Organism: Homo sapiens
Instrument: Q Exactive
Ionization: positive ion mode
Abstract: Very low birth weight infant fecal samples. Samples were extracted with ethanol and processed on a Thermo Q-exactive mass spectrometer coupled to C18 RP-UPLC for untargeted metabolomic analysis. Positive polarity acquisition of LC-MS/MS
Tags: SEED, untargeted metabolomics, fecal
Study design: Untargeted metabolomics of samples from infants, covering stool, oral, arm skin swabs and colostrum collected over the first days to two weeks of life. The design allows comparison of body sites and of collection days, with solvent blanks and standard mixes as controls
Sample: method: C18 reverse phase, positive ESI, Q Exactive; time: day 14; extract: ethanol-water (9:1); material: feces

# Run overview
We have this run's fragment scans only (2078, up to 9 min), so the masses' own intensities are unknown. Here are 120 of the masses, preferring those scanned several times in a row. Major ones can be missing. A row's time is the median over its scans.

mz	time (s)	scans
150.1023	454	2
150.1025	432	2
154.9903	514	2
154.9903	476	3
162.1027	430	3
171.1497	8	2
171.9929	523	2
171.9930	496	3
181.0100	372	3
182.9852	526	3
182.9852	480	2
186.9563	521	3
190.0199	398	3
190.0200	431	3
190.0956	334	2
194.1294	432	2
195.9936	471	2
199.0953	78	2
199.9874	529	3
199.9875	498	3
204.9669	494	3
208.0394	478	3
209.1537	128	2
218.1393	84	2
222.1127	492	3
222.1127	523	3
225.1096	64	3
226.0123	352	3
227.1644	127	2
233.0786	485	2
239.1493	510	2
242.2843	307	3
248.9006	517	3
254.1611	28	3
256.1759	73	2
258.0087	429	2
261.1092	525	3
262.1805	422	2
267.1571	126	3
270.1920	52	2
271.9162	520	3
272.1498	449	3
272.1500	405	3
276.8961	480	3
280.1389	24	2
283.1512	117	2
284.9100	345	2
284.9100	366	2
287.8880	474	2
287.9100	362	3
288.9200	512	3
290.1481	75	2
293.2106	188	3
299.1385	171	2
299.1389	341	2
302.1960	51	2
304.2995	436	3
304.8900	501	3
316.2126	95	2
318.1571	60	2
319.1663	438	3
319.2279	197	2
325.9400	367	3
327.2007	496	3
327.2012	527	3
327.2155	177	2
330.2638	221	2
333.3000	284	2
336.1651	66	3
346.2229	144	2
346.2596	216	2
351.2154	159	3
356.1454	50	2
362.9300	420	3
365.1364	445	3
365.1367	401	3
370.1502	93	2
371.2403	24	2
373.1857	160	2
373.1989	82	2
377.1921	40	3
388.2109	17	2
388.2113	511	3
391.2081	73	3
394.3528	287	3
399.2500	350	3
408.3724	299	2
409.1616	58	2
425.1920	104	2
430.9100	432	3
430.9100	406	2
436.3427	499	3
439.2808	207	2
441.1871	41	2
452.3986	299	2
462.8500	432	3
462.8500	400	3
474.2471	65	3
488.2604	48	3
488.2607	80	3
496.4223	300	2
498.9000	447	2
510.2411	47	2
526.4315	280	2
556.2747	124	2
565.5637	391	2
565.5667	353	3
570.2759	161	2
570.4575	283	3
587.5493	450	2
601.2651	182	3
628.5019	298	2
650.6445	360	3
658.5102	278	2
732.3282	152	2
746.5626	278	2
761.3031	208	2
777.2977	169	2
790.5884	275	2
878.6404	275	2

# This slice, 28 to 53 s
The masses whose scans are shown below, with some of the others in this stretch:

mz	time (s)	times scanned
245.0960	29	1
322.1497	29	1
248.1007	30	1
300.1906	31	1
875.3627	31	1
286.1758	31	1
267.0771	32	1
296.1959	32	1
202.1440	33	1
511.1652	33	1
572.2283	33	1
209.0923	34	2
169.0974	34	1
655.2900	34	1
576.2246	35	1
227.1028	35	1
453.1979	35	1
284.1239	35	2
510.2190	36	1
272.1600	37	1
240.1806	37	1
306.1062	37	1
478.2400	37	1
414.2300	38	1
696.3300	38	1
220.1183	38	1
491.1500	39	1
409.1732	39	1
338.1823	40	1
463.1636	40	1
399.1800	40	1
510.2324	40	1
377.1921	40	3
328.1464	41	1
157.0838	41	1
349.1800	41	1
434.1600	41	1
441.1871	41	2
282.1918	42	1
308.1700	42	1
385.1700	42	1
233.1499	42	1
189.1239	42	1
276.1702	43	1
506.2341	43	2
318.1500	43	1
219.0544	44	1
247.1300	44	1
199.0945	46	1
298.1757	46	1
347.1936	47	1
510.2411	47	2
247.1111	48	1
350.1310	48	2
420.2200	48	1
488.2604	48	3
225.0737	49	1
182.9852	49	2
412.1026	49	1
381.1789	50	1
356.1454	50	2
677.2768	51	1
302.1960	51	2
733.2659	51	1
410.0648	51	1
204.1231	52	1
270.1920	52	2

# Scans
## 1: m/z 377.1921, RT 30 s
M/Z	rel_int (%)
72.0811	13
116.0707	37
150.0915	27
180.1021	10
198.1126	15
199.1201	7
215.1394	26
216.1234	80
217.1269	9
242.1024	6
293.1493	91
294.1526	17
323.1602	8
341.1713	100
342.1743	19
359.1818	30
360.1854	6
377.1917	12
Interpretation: Likely formula C16H28N2O8 ([M+H]+, ion C16H29N2O8+). Estimated probability 0.90. Likely class: Carboxylic acids and derivatives.
Ranked candidates for C16H28N2O8 [M+H]+:
CC(C)C(NCC(=O)C(O)C(O)C(O)CO)C(=O)N1CCCC1C(=O)O (in silico), p=0.09
CC(C)C(NCC1(O)OC(CO)C(O)C1O)C(=O)N1CCCC1C(=O)O (in silico), p=0.05
other, p=0.86
Peak assignments:
72.0811 C4H10N+
116.0707 C5H10NO2+
150.0915 C9H12NO+
180.1021 C10H14NO2+ loss of C6H15NO6
198.1126 C10H16NO3+ loss of C6H13NO5
215.1394 C10H19N2O3+ loss of C6H10O5
216.1234 C10H18NO4+ loss of C6H11NO4
242.1024 C11H16NO5+ loss of C5H13NO3
293.1493 C15H21N2O4+
323.1602 C16H23N2O5+ loss of 3 H2O
341.1713 C16H25N2O6+ loss of 2 H2O
359.1818 C16H27N2O7+ loss of H2O
377.1917 C16H29N2O8+ precursor

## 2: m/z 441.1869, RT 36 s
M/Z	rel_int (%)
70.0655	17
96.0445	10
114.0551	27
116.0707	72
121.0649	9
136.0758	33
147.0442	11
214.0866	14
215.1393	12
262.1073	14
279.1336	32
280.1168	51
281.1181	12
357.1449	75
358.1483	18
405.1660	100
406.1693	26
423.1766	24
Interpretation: Likely formula C20H28N2O9 ([M+H]+, ion C20H29N2O9+). Estimated probability 0.80.
Ranked candidates for C20H28N2O9 [M+H]+:
O=C(CNC(Cc1ccc(O)cc1)C(=O)N1CCCC1C(=O)O)C(O)C(O)C(O)CO (in silico), p=0.09
O=C(O)C1CCCN1C(=O)C(Cc1ccc(O)cc1)NCC1(O)OC(CO)C(O)C1O (in silico), p=0.05
other, p=0.86
Peak assignments:
70.0655 C4H8N+
96.0445 C5H6NO+
114.0551 C5H8NO2+
116.0707 C5H10NO2+
121.0649 C8H9O+
136.0758 C8H10NO+
147.0442 C9H7O2+
214.0866 C13H12NO2+
215.1393 C10H19N2O3+
262.1073 C14H16NO4+ loss of C6H13NO5
279.1336 C14H19N2O4+ loss of C6H10O5
280.1168 C14H18NO5+ loss of C6H11NO4
357.1449 C19H21N2O5+
405.1660 C20H25N2O7+ loss of 2 H2O
423.1766 C20H27N2O8+ loss of H2O

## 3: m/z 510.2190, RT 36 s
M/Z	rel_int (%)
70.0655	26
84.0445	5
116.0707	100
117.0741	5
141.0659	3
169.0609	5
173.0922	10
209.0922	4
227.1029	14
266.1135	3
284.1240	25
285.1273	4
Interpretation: By mass alone: 116.0707 C5H10NO2+, 70.0655 C4H8N+.

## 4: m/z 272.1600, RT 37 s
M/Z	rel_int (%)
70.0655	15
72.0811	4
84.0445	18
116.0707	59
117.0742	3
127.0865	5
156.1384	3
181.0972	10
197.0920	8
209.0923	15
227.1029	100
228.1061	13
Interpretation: Ranked ion formulas (unconfirmed): C12H22N3O4+ 0.79. The first would be C12H21N3O4 as [M+H]+. Assuming C12H22N3O4+: fragment formulas: 227.1029 C10H15N2O4+, 209.0923 C10H13N2O3+, 197.0920 C9H13N2O3+, 181.0972 C9H13N2O2+, 127.0865 C6H11N2O+, 116.0707 C5H10NO2+, 84.0445 C4H6NO+, 72.0811 C4H10N+, 70.0655 C4H8N+. Precursor loses C2H7N to 227.1029, C3H9NO2 to 181.0972.

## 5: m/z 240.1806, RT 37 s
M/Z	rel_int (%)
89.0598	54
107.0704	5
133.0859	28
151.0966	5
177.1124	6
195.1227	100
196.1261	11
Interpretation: [M+NH4]+ of C10H22O5, probably 3,6,9,12-Tetraoxatetradecan-1-ol, CCOCCOCCOCCOCCO. Estimated probability 0.73. Likely class: Organooxygen compounds.
Ranked candidates for C10H22O5 [M+NH4]+:
3,6,9,12-Tetraoxatetradecan-1-ol, CCOCCOCCOCCOCCO, p=0.73
other, p=0.27
Peak assignments:
89.0598 C4H9O2+
107.0704 C4H11O3+ (*OCCOCCO)
151.0966 C6H15O4+ (*OCCOCCOCCO)
177.1124 C8H17O4+
195.1227 C8H19O5+ loss of C2H7N

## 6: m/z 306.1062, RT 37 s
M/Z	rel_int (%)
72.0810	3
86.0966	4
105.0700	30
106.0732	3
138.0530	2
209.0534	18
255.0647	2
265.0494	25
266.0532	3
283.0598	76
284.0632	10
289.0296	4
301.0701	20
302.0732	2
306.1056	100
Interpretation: Composition C12H17N3NaO5+; not identified further. Another ion of the same compound would help confirm this.

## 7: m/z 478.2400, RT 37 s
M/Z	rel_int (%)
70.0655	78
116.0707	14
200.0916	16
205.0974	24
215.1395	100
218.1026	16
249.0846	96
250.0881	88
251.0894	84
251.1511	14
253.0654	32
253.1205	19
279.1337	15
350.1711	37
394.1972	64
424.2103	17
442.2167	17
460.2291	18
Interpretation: Precursor loses H2O to 460.2291, 3 H2O to 424.2103. By mass alone: 116.0707 C5H10NO2+, 70.0655 C4H8N+.

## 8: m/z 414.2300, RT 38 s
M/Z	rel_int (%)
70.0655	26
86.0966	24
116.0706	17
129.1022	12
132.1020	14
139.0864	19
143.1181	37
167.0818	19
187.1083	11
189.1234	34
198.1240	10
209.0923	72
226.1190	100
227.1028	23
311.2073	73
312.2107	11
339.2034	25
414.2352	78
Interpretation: By mass alone: 116.0706 C5H10NO2+, 86.0966 C5H12N+, 70.0655 C4H8N+.

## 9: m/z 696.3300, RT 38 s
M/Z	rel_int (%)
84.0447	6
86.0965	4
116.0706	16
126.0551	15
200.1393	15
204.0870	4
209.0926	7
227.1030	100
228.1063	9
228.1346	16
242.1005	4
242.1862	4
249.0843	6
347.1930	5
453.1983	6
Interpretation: By mass alone: 116.0706 C5H10NO2+, 84.0447 C4H6NO+.

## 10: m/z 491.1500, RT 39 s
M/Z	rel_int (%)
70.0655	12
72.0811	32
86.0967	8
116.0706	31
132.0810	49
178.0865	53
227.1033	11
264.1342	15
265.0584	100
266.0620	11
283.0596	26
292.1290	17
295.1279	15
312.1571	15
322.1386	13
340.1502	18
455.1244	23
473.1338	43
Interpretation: By mass alone: 132.0810 C9H10N+, 116.0706 C5H10NO2+, 86.0967 C5H12N+, 72.0811 C4H10N+, 70.0655 C4H8N+.

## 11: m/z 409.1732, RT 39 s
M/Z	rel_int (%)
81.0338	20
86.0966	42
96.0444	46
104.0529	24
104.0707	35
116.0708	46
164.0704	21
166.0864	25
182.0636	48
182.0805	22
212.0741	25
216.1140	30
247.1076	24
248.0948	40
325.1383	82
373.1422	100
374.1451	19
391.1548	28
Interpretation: By mass alone: 116.0708 C5H10NO2+, 104.0707 C4H10NO2+, 86.0966 C5H12N+, 81.0338 C5H5O+.

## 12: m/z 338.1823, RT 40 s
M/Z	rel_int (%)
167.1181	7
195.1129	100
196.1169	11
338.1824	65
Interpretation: Composition C15H24N5O4+; not identified further. Estimated probability 1.00. Likely class: Carboxylic acids and derivatives.
Peak assignments:
167.1181 C9H15N2O+ loss of C6H9N3O3
195.1129 C10H15N2O2+ loss of C5H9N3O2
338.1824 C15H24N5O4+ precursor

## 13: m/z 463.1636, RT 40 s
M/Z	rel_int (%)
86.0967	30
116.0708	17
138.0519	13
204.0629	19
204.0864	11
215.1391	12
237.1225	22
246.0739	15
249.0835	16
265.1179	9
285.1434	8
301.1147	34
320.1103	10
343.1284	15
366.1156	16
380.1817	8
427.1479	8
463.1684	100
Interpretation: By mass alone: 116.0708 C5H10NO2+, 86.0967 C5H12N+.

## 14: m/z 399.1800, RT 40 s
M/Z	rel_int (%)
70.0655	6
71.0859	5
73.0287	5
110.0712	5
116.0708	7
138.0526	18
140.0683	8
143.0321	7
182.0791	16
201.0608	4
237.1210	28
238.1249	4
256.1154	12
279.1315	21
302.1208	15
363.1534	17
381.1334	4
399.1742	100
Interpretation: By mass alone: 116.0708 C5H10NO2+, 110.0712 C5H8N3+, 73.0287 C3H5O2+, 71.0859 C5H11+, 70.0655 C4H8N+.

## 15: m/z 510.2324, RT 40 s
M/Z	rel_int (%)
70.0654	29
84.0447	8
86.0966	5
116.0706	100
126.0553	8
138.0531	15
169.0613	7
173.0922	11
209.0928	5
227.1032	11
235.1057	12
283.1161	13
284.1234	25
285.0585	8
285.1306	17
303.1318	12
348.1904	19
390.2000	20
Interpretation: By mass alone: 126.0553 C6H8NO2+, 116.0706 C5H10NO2+, 86.0966 C5H12N+, 84.0447 C4H6NO+, 70.0654 C4H8N+.

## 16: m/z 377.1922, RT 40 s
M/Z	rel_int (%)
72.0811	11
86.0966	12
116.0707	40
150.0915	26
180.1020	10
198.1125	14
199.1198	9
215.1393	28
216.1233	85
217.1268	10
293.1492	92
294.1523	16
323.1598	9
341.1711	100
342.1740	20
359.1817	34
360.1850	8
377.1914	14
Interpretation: Likely formula C16H28N2O8 ([M+H]+, ion C16H29N2O8+). Estimated probability 0.89. Likely class: Carboxylic acids and derivatives.
Ranked candidates for C16H28N2O8 [M+H]+:
CC(C)C(NCC(=O)C(O)C(O)C(O)CO)C(=O)N1CCCC1C(=O)O (in silico), p=0.09
CC(C)C(NCC1(O)OC(CO)C(O)C1O)C(=O)N1CCCC1C(=O)O (in silico), p=0.05
other, p=0.86
Peak assignments:
72.0811 C4H10N+
86.0966 C5H12N+
116.0707 C5H10NO2+
150.0915 C9H12NO+
180.1020 C10H14NO2+ loss of C6H15NO6
198.1125 C10H16NO3+ loss of C6H13NO5
215.1393 C10H19N2O3+ loss of C6H10O5
216.1233 C10H18NO4+ loss of C6H11NO4
293.1492 C15H21N2O4+
323.1598 C16H23N2O5+ loss of 3 H2O
341.1711 C16H25N2O6+ loss of 2 H2O
359.1817 C16H27N2O7+ loss of H2O
377.1914 C16H29N2O8+ precursor

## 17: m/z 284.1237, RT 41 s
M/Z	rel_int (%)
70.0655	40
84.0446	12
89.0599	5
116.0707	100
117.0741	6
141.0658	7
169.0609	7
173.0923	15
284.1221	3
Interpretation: [M+H]+ of C12H17N3O5; a weak lead is O=C1CCC(C(=O)NCC(=O)N2CCCC2C(=O)O)N1 or something close to it. Estimated probability 0.63.
Peak assignments:
70.0655 C4H8N+
84.0446 C4H6NO+
89.0599 C4H9O2+ loss of C8H9N3O3
116.0707 C5H10NO2+ loss of C7H8N2O3
141.0658 C6H9N2O2+ loss of C6H9NO3
169.0609 C7H9N2O3+ loss of C5H9NO2
173.0923 C7H13N2O3+ loss of C5H5NO2
284.1221 C12H18N3O5+ precursor

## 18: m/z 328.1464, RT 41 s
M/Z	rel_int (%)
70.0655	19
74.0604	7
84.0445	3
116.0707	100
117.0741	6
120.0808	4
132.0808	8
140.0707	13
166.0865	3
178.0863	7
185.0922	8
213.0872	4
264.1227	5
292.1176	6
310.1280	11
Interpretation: By mass alone: 132.0808 C9H10N+, 116.0707 C5H10NO2+, 74.0604 C3H8NO+, 70.0655 C4H8N+.

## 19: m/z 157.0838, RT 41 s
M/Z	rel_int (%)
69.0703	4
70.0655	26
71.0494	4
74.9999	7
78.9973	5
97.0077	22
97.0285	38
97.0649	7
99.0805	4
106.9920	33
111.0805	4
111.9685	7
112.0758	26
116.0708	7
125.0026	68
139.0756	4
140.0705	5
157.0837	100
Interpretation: By mass alone: 116.0708 C5H10NO2+.

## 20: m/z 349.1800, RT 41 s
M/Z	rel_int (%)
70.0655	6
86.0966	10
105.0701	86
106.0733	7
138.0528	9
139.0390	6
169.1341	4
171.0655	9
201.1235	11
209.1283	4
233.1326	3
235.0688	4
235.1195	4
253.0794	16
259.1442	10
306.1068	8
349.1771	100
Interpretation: By mass alone: 105.0701 C8H9+, 86.0966 C5H12N+, 70.0655 C4H8N+.

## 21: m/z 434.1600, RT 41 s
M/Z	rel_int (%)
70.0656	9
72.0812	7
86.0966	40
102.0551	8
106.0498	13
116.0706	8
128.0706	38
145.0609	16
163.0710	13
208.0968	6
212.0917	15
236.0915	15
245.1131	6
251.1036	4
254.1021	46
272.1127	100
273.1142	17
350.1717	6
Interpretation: Tentative composition C25H24NO6+. Estimated probability 0.57.
Peak assignments:
70.0656 C4H8N+
72.0812 C4H10N+
86.0966 C5H12N+
102.0551 C4H8NO2+
106.0498 C3H8NO3+
116.0706 C5H10NO2+
128.0706 C6H10NO2+
208.0968 C11H14NO3+
212.0917 C10H14NO4+
236.0915 C12H14NO4+ loss of C13H10O2
254.1021 C12H16NO5+ loss of C13H8O

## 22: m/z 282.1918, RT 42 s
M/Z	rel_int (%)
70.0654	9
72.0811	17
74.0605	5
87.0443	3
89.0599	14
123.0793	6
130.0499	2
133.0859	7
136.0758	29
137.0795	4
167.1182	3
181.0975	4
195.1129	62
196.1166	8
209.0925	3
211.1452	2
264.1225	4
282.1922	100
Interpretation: Tentative composition C12H28NO6+. Another ion of the same compound would help confirm this. Estimated probability 0.59.
Peak assignments:
70.0654 C4H8N+
72.0811 C4H10N+
74.0605 C3H8NO+
87.0443 C4H7O2+
89.0599 C4H9O2+ loss of C8H19NO4
133.0859 C6H13O3+ loss of C6H15NO3
136.0758 C8H10NO+
282.1922 C12H28NO6+ precursor

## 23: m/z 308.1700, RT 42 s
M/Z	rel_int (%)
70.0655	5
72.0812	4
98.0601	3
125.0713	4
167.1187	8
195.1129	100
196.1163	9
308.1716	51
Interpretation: Likely formula C14H21N5O3 ([M+H]+, ion C14H22N5O3+). Estimated probability 0.80.
Peak assignments:
70.0655 C4H8N+
167.1187 C9H15N2O+ loss of C5H7N3O2
195.1129 C10H15N2O2+ loss of C4H7N3O
308.1716 C14H22N5O3+ precursor

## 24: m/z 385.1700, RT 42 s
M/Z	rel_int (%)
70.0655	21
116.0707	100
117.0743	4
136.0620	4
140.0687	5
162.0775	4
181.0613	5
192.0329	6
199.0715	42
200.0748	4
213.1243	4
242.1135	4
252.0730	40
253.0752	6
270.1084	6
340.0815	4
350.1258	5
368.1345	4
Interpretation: Likely formula C16H24N4O7 ([M+H]+, ion C16H25N4O7+). Estimated probability 0.73.
Peak assignments:
70.0655 C4H8N+
116.0707 C5H10NO2+
181.0613 C8H9N2O3+
199.0715 C8H11N2O4+ loss of C8H14N2O3
252.0730 C11H12N2O5+•
270.1084 C11H16N3O5+ loss of C5H9NO2

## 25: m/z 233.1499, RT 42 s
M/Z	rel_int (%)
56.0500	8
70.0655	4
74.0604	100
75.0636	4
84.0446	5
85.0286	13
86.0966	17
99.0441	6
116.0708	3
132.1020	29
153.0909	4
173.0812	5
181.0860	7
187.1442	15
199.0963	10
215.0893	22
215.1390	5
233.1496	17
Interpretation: Likely formula C10H20N2O4 ([M+H]+, ion C10H21N2O4+). Estimated probability 0.96. Likely class: Carboxylic acids and derivatives.
Ranked candidates for C10H20N2O4 [M+H]+:
Threonylleucine, CC(C)CC(NC(=O)C(N)C(C)O)C(=O)O, p=0.20
Thr-Ile, CCC(C)C(NC(=O)C(N)C(C)O)C(=O)O, p=0.04
other, p=0.76
Peak assignments:
56.0500 C3H6N+ loss of C7H15NO4
74.0604 C3H8NO+ loss of C7H13NO3
84.0446 C4H6NO+ loss of C6H15NO3
85.0286 C4H5O2+ loss of C6H16N2O2
86.0966 C5H12N+ loss of C5H9NO4
99.0441 C5H7O2+ loss of C5H14N2O2
132.1020 C6H14NO2+ loss of C4H7NO2
173.0812 C8H13O4+ loss of C2H8N2
187.1442 C9H19N2O2+ loss of CH2O2
215.1390 C10H19N2O3+ loss of H2O
233.1496 C10H21N2O4+ precursor

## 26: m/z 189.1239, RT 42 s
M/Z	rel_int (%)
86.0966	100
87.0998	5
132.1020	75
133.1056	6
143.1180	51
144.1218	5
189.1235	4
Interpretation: Likely formula C8H16N2O3 ([M+H]+, ion C8H17N2O3+). Estimated probability 0.96. Likely class: Carboxylic acids and derivatives.
Ranked candidates for C8H16N2O3 [M+H]+:
Gly-Ile, CCC(C)C(NC(=O)CN)C(=O)O, p=0.15
Gly-Leu, CC(C)CC(NC(=O)CN)C(=O)O, p=0.12
other, p=0.73
Peak assignments:
86.0966 C5H12N+ loss of C3H5NO3
132.1020 C6H14NO2+ loss of C2H3NO
143.1180 C7H15N2O+ loss of CH2O2
189.1235 C8H17N2O3+ precursor

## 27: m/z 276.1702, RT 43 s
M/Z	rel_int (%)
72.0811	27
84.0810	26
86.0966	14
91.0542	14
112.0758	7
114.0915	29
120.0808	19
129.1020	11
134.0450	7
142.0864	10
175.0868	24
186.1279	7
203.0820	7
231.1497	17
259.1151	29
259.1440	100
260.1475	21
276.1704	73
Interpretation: Composition C15H22N3O2+; not identified further. Estimated probability 0.98.
Peak assignments:
72.0811 C4H10N+
84.0810 C5H10N+ loss of C10H12N2O2
86.0966 C5H12N+ loss of C10H10N2O2
91.0542 C7H7+ loss of C8H15N3O2
112.0758 C6H10NO+ loss of C9H12N2O
114.0915 C6H12NO+ loss of C9H10N2O
120.0808 C8H10N+ loss of C7H12N2O2
129.1020 C6H13N2O+ loss of C9H9NO
142.0864 C7H12NO2+ loss of C8H10N2
175.0868 C10H11N2O+ loss of C5H11NO
186.1279 C13H16N+ loss of C2H6N2O2
203.0820 C11H11N2O2+ loss of C4H11N
231.1497 C14H19N2O+ loss of CH3NO
259.1440 C15H19N2O2+ loss of NH3
276.1704 C15H22N3O2+ precursor

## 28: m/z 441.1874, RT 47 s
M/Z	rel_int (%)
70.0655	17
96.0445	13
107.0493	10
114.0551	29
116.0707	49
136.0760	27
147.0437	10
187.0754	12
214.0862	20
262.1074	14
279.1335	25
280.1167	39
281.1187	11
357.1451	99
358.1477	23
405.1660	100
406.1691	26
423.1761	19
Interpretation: Likely formula C20H28N2O9 ([M+H]+, ion C20H29N2O9+). Estimated probability 0.80.
Ranked candidates for C20H28N2O9 [M+H]+:
O=C(CNC(Cc1ccc(O)cc1)C(=O)N1CCCC1C(=O)O)C(O)C(O)C(O)CO (in silico), p=0.09
O=C(O)C1CCCN1C(=O)C(Cc1ccc(O)cc1)NCC1(O)OC(CO)C(O)C1O (in silico), p=0.05
other, p=0.86
Peak assignments:
70.0655 C4H8N+
96.0445 C5H6NO+
107.0493 C7H7O+
114.0551 C5H8NO2+
116.0707 C5H10NO2+
136.0760 C8H10NO+
147.0437 C9H7O2+
187.0754 C12H11O2+
214.0862 C13H12NO2+
262.1074 C14H16NO4+ loss of C6H13NO5
279.1335 C14H19N2O4+ loss of C6H10O5
280.1167 C14H18NO5+ loss of C6H11NO4
357.1451 C19H21N2O5+
405.1660 C20H25N2O7+ loss of 2 H2O
423.1761 C20H27N2O8+ loss of H2O

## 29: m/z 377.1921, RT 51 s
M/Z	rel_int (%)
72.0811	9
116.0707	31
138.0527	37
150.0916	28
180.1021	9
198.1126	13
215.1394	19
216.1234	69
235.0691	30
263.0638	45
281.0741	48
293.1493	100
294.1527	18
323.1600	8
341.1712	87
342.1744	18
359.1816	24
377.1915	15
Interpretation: Likely formula C16H28N2O8 ([M+H]+, ion C16H29N2O8+). Estimated probability 0.92. Likely class: Carboxylic acids and derivatives.
Peak assignments:
72.0811 C4H10N+
116.0707 C5H10NO2+
150.0916 C9H12NO+
180.1021 C10H14NO2+ loss of C6H15NO6
198.1126 C10H16NO3+ loss of C6H13NO5
215.1394 C10H19N2O3+ loss of C6H10O5
216.1234 C10H18NO4+ loss of C6H11NO4
263.0638 C9H13NO8+•
293.1493 C15H21N2O4+
323.1600 C16H23N2O5+ loss of 3 H2O
341.1712 C16H25N2O6+ loss of 2 H2O
359.1816 C16H27N2O7+ loss of H2O
377.1915 C16H29N2O8+ precursor

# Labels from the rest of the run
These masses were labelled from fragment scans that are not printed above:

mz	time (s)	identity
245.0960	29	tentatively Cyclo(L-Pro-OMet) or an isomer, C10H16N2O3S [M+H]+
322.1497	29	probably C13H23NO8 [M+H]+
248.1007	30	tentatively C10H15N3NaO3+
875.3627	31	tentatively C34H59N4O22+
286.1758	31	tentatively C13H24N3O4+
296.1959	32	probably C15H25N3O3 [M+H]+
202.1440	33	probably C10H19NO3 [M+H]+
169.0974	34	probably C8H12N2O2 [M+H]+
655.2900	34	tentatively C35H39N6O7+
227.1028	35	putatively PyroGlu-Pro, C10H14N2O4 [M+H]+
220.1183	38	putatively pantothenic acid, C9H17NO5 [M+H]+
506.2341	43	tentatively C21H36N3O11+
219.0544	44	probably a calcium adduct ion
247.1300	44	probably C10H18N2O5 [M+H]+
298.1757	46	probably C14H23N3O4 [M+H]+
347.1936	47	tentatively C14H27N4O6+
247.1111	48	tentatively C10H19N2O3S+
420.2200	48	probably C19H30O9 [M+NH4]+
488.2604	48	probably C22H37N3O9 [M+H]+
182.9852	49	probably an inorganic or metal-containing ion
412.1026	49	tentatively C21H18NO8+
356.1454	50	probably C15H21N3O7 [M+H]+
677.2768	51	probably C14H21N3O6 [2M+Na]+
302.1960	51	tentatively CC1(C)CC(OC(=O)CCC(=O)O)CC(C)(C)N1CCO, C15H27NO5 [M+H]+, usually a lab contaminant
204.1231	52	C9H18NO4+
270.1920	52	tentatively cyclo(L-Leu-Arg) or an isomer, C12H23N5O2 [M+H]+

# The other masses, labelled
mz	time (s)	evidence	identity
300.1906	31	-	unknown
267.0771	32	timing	probably [M+Na]+ of the molecule that gives 245.0960 (tentatively Cyclo(L-Pro-OMet) or an isomer)
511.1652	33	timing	probably [2M+Na]+ of the molecule that gives 245.0960 (tentatively Cyclo(L-Pro-OMet) or an isomer)
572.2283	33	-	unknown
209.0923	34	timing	probably [M+H-H2O]+ of the molecule that gives 227.1028 (putatively PyroGlu-Pro)
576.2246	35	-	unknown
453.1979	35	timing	probably [2M+H]+ of the molecule that gives 227.1028 (putatively PyroGlu-Pro)
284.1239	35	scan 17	tentatively O=C1CCC(C(=O)NCC(=O)N2CCCC2C(=O)O)N1 or an isomer, C12H17N3O5 [M+H]+
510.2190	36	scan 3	unknown
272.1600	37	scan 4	unknown
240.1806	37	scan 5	likely 3,6,9,12-Tetraoxatetradecan-1-ol, C10H22O5 [M+NH4]+, usually a lab contaminant
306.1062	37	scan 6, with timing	probably [M+Na]+ of the molecule that gives 284.1239 (tentatively O=C1CCC(C(=O)NCC(=O)N2CCCC2C(=O)O)N1 or an isomer)
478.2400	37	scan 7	unknown
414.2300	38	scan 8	unknown
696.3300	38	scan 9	unknown
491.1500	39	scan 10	unknown
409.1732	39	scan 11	unknown
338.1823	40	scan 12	C15H24N5O4+
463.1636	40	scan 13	unknown
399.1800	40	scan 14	unknown
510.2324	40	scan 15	unknown
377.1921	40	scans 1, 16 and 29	probably C16H28N2O8 [M+H]+
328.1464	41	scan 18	unknown
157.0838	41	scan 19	unknown
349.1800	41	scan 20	unknown
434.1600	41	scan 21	tentatively C25H24NO6+
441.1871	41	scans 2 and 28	probably C20H28N2O9 [M+H]+
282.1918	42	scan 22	tentatively C12H28NO6+
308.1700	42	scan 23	probably C14H21N5O3 [M+H]+
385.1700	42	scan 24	probably C16H24N4O7 [M+H]+
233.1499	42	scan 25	probably C10H20N2O4 [M+H]+
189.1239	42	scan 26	probably C8H16N2O3 [M+H]+
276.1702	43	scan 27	C15H22N3O2+
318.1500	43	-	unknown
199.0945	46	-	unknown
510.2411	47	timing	probably [M+Na]+ of the molecule that gives 488.2604 (C22H37N3O9)
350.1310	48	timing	probably [M+Na]+ of the molecule that gives 677.2768 (C14H21N3O6)
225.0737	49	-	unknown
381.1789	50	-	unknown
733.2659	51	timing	probably [2M+Na]+ of the molecule that gives 356.1454 (C15H21N3O7)
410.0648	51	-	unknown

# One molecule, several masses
- At 29 s, 3 masses probably come from one molecule, tentatively Cyclo(L-Pro-OMet) or an isomer (C10H16N2O3S): 245.0960 [M+H]+, 267.0771 [M+Na]+ and 511.1652 [2M+Na]+.
- At 35 s, 3 masses probably come from one molecule, putatively PyroGlu-Pro (C10H14N2O4): 227.1028 [M+H]+, 209.0923 [M+H-H2O]+ and 453.1979 [2M+H]+.
- At 35 s, 2 masses probably come from one molecule, tentatively O=C1CCC(C(=O)NCC(=O)N2CCCC2C(=O)O)N1 or an isomer (C12H17N3O5): 284.1239 [M+H]+ and 306.1062 [M+Na]+.
- At 48 s, 2 masses probably come from one molecule, C22H37N3O9: 488.2604 [M+H]+ and 510.2411 [M+Na]+.
- At 50 s, 2 masses probably come from one molecule, C15H21N3O7: 356.1454 [M+H]+ and 733.2659 [2M+Na]+.
- At 51 s, 2 masses probably come from one molecule, C14H21N3O6: 677.2768 [2M+Na]+ and 350.1310 [M+Na]+.